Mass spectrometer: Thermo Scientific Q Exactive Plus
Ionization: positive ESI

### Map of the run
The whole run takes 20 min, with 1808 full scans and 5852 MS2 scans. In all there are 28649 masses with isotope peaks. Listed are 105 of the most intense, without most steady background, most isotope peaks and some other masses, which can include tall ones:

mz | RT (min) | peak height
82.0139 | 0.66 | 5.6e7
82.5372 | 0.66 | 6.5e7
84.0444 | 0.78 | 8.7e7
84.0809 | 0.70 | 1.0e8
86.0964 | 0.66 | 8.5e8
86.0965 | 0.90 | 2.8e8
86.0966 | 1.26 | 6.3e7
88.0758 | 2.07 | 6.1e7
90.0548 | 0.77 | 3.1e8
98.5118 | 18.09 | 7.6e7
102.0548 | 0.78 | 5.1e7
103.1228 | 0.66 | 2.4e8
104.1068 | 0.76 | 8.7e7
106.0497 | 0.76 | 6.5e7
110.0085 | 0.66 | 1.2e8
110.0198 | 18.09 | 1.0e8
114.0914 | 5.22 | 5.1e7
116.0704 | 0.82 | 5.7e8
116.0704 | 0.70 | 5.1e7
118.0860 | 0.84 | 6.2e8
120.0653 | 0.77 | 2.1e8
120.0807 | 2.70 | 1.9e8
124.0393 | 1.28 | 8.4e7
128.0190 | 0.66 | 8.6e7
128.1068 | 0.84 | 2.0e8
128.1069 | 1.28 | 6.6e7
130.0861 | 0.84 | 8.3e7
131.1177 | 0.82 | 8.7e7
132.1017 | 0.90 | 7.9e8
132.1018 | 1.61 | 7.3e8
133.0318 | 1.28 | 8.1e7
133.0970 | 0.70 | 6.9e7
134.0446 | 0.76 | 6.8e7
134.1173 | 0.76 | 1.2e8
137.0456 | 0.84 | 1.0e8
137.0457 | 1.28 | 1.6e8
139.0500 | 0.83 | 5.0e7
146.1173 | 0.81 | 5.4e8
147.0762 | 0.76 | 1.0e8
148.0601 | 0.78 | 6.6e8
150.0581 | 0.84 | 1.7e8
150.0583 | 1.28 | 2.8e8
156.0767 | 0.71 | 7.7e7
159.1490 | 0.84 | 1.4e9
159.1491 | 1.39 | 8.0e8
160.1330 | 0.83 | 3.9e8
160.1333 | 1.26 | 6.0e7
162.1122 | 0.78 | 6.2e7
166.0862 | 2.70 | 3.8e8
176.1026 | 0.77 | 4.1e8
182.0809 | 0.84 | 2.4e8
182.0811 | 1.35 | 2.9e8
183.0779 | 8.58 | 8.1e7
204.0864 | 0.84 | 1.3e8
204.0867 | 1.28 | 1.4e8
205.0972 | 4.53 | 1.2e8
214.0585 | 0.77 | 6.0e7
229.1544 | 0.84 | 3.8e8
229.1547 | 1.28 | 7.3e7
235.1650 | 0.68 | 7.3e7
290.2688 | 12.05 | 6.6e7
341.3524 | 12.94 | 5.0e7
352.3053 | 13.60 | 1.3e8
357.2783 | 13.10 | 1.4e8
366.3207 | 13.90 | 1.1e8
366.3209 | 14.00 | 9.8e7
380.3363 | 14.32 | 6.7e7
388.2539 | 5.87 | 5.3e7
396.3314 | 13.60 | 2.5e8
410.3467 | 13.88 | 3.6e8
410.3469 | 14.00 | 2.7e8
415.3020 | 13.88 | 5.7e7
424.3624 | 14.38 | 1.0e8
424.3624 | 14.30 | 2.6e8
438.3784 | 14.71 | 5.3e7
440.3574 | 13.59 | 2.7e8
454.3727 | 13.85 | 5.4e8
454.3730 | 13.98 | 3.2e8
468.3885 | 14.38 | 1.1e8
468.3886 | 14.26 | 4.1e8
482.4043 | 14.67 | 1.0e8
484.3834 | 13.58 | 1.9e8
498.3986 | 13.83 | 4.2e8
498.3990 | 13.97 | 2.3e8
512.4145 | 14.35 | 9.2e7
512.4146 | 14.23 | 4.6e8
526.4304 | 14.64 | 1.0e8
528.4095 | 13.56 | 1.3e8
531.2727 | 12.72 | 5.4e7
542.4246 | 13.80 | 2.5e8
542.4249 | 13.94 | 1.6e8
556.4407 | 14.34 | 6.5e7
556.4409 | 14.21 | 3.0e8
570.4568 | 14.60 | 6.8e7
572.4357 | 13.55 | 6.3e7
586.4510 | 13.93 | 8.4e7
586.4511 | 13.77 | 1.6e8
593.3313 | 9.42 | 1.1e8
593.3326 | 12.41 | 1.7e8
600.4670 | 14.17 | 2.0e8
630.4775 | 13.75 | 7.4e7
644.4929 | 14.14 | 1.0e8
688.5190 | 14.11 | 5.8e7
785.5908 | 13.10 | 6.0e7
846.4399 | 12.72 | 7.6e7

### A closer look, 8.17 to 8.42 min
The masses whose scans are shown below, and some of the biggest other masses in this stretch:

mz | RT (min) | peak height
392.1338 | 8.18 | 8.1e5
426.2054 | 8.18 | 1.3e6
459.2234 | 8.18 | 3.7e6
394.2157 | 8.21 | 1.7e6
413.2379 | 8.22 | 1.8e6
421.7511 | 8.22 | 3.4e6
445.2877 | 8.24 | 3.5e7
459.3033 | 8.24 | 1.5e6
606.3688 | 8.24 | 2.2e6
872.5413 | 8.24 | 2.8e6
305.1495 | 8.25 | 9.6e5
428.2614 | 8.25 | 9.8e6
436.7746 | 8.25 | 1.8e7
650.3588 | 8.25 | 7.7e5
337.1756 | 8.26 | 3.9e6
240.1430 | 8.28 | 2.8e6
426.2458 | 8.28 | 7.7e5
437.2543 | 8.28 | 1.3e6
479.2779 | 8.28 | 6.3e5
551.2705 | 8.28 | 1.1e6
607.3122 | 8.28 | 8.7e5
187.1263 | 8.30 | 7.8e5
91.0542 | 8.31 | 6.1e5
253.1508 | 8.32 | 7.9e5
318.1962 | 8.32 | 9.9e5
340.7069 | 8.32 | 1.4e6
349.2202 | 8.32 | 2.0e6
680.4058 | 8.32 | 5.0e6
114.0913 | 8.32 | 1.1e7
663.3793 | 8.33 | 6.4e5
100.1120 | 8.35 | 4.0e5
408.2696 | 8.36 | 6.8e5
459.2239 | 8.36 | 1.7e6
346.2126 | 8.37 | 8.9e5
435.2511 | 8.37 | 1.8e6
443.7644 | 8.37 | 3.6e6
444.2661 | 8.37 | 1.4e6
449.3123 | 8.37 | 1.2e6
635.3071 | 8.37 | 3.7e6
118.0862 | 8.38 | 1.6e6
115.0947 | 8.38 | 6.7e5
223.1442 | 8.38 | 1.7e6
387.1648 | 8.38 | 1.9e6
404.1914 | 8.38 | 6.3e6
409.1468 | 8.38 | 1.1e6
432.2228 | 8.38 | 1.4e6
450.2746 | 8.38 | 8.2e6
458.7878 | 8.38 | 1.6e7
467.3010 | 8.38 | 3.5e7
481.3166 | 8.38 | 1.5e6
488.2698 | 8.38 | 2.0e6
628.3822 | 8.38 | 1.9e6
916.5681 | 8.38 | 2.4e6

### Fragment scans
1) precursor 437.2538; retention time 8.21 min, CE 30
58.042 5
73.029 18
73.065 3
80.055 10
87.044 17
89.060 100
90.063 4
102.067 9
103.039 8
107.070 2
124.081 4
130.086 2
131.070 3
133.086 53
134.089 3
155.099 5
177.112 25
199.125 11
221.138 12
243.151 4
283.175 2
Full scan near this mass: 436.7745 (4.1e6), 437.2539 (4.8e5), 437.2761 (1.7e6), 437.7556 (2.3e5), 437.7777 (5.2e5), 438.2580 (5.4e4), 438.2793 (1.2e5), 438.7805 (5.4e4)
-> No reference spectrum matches. Tentative formulas, best first: C24H37O7+, score 0.59. Top candidate: [M+H]+ of C24H36O7. Assuming C24H37O7+: assigned ions: 103.039 C4H7O3+, 87.044 C4H7O2+, 73.029 C3H5O2+. The spectrum may be mixed.

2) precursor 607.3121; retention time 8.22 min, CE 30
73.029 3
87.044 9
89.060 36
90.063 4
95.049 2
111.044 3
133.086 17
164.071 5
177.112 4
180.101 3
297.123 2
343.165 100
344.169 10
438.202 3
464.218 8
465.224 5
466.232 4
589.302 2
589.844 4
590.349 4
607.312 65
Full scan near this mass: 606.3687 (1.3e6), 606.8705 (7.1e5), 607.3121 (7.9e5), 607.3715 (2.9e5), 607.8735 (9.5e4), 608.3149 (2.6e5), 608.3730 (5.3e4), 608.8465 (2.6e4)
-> Ion formula probably C33H43N4O7+. The spectrum may be mixed.
Assigned peaks:
  m/z 607.312 precursor
  m/z 464.218 C26H30N3O5+
  m/z 343.165 C19H23N2O4+
  m/z 164.071 C9H10NO2+
  m/z 87.044 C4H7O2+

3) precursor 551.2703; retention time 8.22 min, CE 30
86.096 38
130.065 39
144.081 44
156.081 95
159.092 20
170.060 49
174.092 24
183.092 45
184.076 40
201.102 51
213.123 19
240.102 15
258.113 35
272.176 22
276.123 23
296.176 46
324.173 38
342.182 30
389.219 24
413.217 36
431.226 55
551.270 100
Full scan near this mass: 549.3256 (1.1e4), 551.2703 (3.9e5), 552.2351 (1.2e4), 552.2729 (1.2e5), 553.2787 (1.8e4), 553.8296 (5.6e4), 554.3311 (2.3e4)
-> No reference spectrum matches. Tentative formulas, best first: C26H39N4O9+, score 0.14. Losses from the precursor: C6H10O5 to 389.219. By mass alone: 159.092 C10H11N2+, 156.081 C11H10N+, 144.081 C10H10N+, 130.065 C9H8N+, 86.096 C5H12N+. Often a marker: 159.092 (tryptophan immonium), 130.065 (indole methylene); isomers are possible.

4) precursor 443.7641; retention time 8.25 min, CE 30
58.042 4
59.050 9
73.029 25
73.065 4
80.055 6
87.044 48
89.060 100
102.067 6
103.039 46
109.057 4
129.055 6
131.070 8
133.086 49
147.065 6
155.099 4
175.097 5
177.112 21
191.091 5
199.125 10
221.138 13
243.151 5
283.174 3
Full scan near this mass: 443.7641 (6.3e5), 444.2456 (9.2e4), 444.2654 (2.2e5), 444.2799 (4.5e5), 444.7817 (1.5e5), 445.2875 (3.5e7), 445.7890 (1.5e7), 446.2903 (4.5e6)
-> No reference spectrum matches. No formula scored well. By mass alone: 147.065 C6H11O4+, 133.086 C6H13O3+, 131.070 C6H11O3+, 129.055 C6H9O3+, 103.039 C4H7O3+, 89.060 C4H9O2+, 87.044 C4H7O2+, 73.029 C3H5O2+, 59.050 C3H7O+. Often a marker: 133.086 (polyethylene glycol unit), 89.060 (polyethylene glycol unit); isomers are possible. The spectrum may be mixed.

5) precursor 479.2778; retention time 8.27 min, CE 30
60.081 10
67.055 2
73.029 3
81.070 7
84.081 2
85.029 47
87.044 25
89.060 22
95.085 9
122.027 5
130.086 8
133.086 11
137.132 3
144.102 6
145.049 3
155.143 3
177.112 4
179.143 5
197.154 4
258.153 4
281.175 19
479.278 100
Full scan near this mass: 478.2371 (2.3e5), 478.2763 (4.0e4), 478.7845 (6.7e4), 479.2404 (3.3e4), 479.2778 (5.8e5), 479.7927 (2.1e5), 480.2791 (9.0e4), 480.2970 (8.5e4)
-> Ion formula probably C21H40N3O9+. What was isolated is the M+1 isotope of that ion.

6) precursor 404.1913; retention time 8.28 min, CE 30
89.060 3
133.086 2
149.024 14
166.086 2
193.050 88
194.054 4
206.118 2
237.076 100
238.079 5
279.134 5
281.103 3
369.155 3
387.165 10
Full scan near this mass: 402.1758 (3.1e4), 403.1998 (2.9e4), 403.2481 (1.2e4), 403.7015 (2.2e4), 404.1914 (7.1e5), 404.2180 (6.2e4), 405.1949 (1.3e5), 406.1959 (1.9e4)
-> Composition C18H30NO9+; not identified further. Likely class: Benzene and substituted derivatives.
Assigned peaks:
  m/z 387.165 C18H27O9+ (loss of NH3)
  m/z 193.050 C10H9O4+
  m/z 149.024 C8H5O3+

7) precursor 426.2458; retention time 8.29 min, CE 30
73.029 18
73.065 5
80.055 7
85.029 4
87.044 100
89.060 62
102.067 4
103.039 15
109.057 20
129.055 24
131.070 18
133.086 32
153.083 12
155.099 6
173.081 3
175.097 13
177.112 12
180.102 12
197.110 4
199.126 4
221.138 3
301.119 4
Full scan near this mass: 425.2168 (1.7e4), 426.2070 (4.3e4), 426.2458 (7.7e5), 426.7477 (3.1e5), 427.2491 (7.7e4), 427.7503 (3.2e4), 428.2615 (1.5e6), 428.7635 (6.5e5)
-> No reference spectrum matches. Tentative formulas, best first: C20H37NNaO7+, score 0.17. By mass alone: 133.086 C6H13O3+, 131.070 C6H11O3+, 129.055 C6H9O3+, 103.039 C4H7O3+, 89.060 C4H9O2+, 87.044 C4H7O2+, 73.029 C3H5O2+. Often a marker: 133.086 (polyethylene glycol unit), 89.060 (polyethylene glycol unit); isomers are possible.

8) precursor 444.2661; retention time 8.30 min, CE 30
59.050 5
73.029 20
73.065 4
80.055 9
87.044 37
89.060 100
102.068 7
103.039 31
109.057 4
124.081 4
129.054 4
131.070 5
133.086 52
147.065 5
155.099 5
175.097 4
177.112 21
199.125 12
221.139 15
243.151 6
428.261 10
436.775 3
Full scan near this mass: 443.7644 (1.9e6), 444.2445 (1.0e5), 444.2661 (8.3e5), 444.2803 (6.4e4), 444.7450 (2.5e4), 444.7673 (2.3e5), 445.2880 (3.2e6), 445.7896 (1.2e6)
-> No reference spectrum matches. No formula scored well. By mass alone: 133.086 C6H13O3+, 131.070 C6H11O3+, 103.039 C4H7O3+, 89.060 C4H9O2+, 87.044 C4H7O2+, 73.029 C3H5O2+. Often a marker: 133.086 (polyethylene glycol unit), 89.060 (polyethylene glycol unit); isomers are possible. The spectrum may be mixed.

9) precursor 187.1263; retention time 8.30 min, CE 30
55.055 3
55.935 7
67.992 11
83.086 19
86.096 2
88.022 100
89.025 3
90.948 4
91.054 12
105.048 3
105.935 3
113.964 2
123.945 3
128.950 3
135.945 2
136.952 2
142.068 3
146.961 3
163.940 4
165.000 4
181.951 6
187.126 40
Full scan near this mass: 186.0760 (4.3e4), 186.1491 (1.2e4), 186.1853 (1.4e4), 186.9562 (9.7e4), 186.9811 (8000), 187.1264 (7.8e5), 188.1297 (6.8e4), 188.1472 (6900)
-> [M+H]+ of C9H18N2S; a weak lead is 3-cyclohexyl-1,1-dimethylthiourea, CN(C)C(=S)NC1CCCCC1 or something close to it.
Structure candidates for C9H18N2S [M+H]+, most likely first:
  3-cyclohexyl-1,1-dimethylthiourea, CN(C)C(=S)NC1CCCCC1: 46%
  not listed: 54%
Assigned peaks:
  m/z 187.126 precursor
  m/z 91.054 C7H7+
  m/z 88.022 C3H6NS+ (loss of C6H13N)
  m/z 83.086 C6H11+

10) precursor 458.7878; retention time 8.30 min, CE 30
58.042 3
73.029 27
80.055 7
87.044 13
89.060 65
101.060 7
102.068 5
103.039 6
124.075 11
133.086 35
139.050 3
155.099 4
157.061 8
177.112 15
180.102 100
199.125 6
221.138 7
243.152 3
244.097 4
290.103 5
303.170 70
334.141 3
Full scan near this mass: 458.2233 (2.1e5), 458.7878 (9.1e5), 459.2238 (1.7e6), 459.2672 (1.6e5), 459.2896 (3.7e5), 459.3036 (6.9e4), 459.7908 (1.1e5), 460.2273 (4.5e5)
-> Likely multiply charged ion. This ion alone may not settle the call. The spectrum may be mixed.

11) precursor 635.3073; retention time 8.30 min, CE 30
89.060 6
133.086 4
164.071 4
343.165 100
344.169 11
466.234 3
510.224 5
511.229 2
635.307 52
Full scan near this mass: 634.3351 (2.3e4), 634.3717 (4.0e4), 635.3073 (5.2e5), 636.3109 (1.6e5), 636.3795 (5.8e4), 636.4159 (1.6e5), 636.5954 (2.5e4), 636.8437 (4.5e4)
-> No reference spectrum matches. Tentative formulas, best first: C34H43N4O8+, score 0.11. By mass alone: 89.060 C4H9O2+.

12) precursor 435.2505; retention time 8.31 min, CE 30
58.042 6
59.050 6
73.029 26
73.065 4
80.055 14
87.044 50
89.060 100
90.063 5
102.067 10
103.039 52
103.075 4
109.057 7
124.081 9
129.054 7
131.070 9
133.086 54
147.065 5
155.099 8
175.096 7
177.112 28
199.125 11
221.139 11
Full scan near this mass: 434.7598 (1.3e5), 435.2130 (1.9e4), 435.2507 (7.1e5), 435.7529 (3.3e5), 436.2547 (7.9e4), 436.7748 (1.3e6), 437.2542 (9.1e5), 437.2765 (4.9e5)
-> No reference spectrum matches. Tentative formulas, best first: C21H40O7P+, score 0.64; C22H40ClO6+, score 0.17. Top candidate: [M+H]+ of C21H39O7P. Assuming C21H40O7P+: assigned product ions: 177.112 C8H17O4+, 175.096 C8H15O4+, 147.065 C6H11O4+, 133.086 C6H13O3+, 131.070 C6H11O3+, 129.054 C6H9O3+, 103.039 C4H7O3+, 89.060 C4H9O2+, 87.044 C4H7O2+, 73.029 C3H5O2+, 59.050 C3H7O+.

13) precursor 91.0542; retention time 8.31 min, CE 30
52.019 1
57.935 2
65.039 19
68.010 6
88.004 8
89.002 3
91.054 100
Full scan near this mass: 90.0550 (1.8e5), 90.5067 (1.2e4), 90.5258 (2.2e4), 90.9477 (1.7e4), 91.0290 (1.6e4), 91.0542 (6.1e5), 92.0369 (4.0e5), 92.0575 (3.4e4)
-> Ion formula probably C7H7+. A better scan would help confirm this.
Assigned peaks:
  m/z 91.054 precursor
  m/z 65.039 C5H5+ (loss of C2H2)

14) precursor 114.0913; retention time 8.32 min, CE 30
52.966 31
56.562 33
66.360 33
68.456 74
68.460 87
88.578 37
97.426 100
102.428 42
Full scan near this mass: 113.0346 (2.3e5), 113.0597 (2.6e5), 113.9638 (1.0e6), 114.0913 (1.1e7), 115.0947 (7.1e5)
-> Ion formula probably C6H12NO+. A better scan would help confirm this. Some main peaks are unassigned, so the spectrum may be mixed.

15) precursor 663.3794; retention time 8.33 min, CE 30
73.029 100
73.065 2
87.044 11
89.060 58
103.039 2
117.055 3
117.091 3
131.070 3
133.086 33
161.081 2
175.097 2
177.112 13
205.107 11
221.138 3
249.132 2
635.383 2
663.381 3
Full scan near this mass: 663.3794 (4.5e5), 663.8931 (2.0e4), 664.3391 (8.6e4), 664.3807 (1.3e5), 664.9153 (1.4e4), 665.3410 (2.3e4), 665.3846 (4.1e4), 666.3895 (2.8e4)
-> Ion C29H59O16+, likely [M+H]+ of C29H58O16; structure open.
Structure candidates for C29H58O16 [M+H]+, most likely first:
  O=COCCOCCOCCOCCOCCOCCOCCOCCOCCOCCOCCOCCOCCOCCO (in silico): 13%
  O=C(O)CCOCCOCCOCCOCCOCCOCCOCCOCCOCCOCCOCCOCCOCCO: 11%
  not listed: 76%
Assigned peaks:
  m/z 663.381 precursor
  m/z 205.107 C9H17O5+
  m/z 177.112 C8H17O4+
  m/z 133.086 C6H13O3+
  m/z 89.060 C4H9O2+
  m/z 87.044 C4H7O2+
  m/z 73.029 C3H5O2+

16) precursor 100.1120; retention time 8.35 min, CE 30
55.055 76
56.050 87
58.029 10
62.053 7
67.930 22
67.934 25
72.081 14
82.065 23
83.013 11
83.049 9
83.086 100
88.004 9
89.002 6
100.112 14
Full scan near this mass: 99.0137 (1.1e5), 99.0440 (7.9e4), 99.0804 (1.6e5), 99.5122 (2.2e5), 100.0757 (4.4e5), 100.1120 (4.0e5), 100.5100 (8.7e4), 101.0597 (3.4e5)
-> Ion formula probably C6H14N+. The call may need more than this one scan. The spectrum may be mixed.
Structure candidates for C6H13N [M+H]+, most likely first:
  Cyclohexylamine, NC1CCCCC1: 42%
  not listed: 58%
Assigned peaks:
  m/z 100.112 precursor
  m/z 83.086 C6H11+ (loss of NH3)
  m/z 72.081 C4H10N+ (loss of C2H4)
  m/z 56.050 C3H6N+ (loss of C3H8)
  m/z 55.055 C4H7+ (loss of C2H7N)

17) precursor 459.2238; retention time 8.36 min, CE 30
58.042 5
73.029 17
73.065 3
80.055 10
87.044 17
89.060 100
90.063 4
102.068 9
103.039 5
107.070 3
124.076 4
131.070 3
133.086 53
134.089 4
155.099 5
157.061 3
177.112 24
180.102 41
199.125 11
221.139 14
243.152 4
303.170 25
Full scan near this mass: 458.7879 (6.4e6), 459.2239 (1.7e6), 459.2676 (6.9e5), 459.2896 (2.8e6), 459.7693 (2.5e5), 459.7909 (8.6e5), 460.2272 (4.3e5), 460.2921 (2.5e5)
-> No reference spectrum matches. No formula scored well. By mass alone: 133.086 C6H13O3+, 103.039 C4H7O3+, 89.060 C4H9O2+, 87.044 C4H7O2+, 73.029 C3H5O2+. Often a marker: 133.086 (polyethylene glycol unit), 89.060 (polyethylene glycol unit); isomers are possible. The spectrum may be mixed.

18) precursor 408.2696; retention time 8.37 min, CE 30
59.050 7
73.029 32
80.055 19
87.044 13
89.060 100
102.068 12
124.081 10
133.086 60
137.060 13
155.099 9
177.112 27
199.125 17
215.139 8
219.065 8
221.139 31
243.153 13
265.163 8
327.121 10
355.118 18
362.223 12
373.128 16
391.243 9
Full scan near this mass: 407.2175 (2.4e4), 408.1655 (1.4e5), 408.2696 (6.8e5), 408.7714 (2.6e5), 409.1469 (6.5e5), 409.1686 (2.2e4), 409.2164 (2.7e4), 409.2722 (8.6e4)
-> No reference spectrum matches. No formula scored well. By mass alone: 133.086 C6H13O3+, 89.060 C4H9O2+, 87.044 C4H7O2+, 73.029 C3H5O2+, 59.050 C3H7O+. Often a marker: 133.086 (polyethylene glycol unit), 89.060 (polyethylene glycol unit); isomers are possible.

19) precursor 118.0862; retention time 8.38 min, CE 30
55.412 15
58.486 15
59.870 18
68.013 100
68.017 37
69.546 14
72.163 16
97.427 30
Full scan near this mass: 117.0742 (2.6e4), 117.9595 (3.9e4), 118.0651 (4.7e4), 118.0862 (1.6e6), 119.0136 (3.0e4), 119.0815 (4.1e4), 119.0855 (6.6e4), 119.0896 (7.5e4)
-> Ion formula probably C5H12NO2+. Some main peaks are unassigned, so the spectrum may be mixed.

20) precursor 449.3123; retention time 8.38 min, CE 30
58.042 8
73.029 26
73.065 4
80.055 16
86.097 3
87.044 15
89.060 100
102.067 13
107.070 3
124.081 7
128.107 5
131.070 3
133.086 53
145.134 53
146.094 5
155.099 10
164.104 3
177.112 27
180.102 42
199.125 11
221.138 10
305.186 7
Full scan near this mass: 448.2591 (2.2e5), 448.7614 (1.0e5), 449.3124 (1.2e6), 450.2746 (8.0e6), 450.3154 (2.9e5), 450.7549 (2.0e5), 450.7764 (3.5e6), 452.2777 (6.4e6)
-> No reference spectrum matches. No formula scored well. By mass alone: 145.134 C7H17N2O+, 133.086 C6H13O3+, 128.107 C7H14NO+, 89.060 C4H9O2+, 87.044 C4H7O2+, 73.029 C3H5O2+. Often a marker: 133.086 (polyethylene glycol unit), 89.060 (polyethylene glycol unit); isomers are possible.

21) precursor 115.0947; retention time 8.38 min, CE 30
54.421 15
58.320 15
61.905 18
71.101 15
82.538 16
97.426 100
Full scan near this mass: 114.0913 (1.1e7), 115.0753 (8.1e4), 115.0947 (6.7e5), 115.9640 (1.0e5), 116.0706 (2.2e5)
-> Ion formula probably C6H12NO+. What was isolated is the M+1 isotope of that ion.

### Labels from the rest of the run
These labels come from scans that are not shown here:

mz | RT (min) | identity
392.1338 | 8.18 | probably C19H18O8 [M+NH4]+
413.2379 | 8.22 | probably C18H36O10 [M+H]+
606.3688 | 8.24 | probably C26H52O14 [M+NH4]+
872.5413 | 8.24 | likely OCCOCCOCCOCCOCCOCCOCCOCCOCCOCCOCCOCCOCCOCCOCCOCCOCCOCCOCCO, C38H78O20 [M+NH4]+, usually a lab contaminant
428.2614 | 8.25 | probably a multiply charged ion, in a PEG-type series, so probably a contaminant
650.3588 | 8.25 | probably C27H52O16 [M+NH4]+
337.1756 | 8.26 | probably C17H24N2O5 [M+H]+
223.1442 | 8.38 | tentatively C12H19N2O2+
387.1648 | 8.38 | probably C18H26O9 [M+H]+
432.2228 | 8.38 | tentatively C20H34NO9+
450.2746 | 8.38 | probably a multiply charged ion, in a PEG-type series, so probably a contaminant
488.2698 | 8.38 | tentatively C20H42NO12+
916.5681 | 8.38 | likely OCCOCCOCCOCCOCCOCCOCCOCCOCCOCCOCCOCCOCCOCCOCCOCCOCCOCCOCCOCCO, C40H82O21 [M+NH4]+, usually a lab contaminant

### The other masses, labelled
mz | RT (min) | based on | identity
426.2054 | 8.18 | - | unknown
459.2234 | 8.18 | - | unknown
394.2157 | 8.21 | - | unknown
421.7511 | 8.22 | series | probably a PEG-type polymer or detergent, one of a series with steps of C2H4O
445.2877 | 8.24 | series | probably a PEG-type polymer or detergent, one of a series with steps of C2H4O
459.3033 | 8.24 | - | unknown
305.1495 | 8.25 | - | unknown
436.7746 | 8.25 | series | probably a PEG-type polymer or detergent, one of a series with steps of C2H4O
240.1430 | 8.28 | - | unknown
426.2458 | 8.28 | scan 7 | unknown
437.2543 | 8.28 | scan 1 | unknown
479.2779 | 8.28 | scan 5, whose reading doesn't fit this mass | unknown
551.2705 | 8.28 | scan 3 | unknown
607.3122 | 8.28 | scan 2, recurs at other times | tentatively C33H43N4O7+ (the spectrum may be mixed) (perhaps background, or a peak's tail)
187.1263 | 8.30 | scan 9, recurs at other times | tentatively 3-cyclohexyl-1,1-dimethylthiourea or an isomer, C9H18N2S [M+H]+ (perhaps background, or a peak's tail)
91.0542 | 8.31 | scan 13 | tentatively C7H7+
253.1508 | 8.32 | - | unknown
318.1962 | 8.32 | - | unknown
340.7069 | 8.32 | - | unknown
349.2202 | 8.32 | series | probably a PEG-type polymer or detergent, one of a series with steps of C2H4O
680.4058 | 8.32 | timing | probably [M+NH4]+ of the molecule that gives 663.3793 (C29H58O16)
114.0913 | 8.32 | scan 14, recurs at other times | tentatively C6H12NO+ (the spectrum may be mixed) (perhaps background, or a peak's tail)
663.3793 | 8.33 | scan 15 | probably C29H58O16 [M+H]+
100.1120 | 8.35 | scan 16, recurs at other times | tentatively C6H14N+ (the spectrum may be mixed) (perhaps background, or a peak's tail)
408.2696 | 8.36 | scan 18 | unknown
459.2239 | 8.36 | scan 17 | unknown
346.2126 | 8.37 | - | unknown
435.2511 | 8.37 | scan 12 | unknown
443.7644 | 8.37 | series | probably a PEG-type polymer or detergent, one of a series with steps of C2H4O
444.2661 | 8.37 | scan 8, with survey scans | probably an isotope peak of 443.7644
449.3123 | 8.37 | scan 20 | unknown
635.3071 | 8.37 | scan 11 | unknown
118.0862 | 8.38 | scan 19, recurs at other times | tentatively C5H12NO2+ (the spectrum may be mixed) (perhaps background, or a peak's tail)
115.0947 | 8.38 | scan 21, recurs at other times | perhaps an isotope peak of C6H12NO+ (perhaps background, or a peak's tail)
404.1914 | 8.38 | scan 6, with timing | probably [M+NH4]+ of the molecule that gives 387.1648 (C18H26O9)
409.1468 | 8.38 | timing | probably [M+Na]+ of the molecule that gives 387.1648 (C18H26O9)
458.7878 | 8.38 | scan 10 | probably a multiply charged ion, in a PEG-type series, so probably a contaminant
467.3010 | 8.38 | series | probably a PEG-type polymer or detergent, one of a series with steps of C2H4O
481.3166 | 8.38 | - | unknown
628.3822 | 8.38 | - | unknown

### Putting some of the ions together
- At 8.33 min, 2 masses probably come from one molecule, C29H58O16: 663.3793 [M+H]+ and 680.4058 [M+NH4]+.
- At 8.38 min, 3 masses probably come from one molecule, C18H26O9: 387.1648 [M+H]+, 409.1468 [M+Na]+ and 404.1914 [M+NH4]+.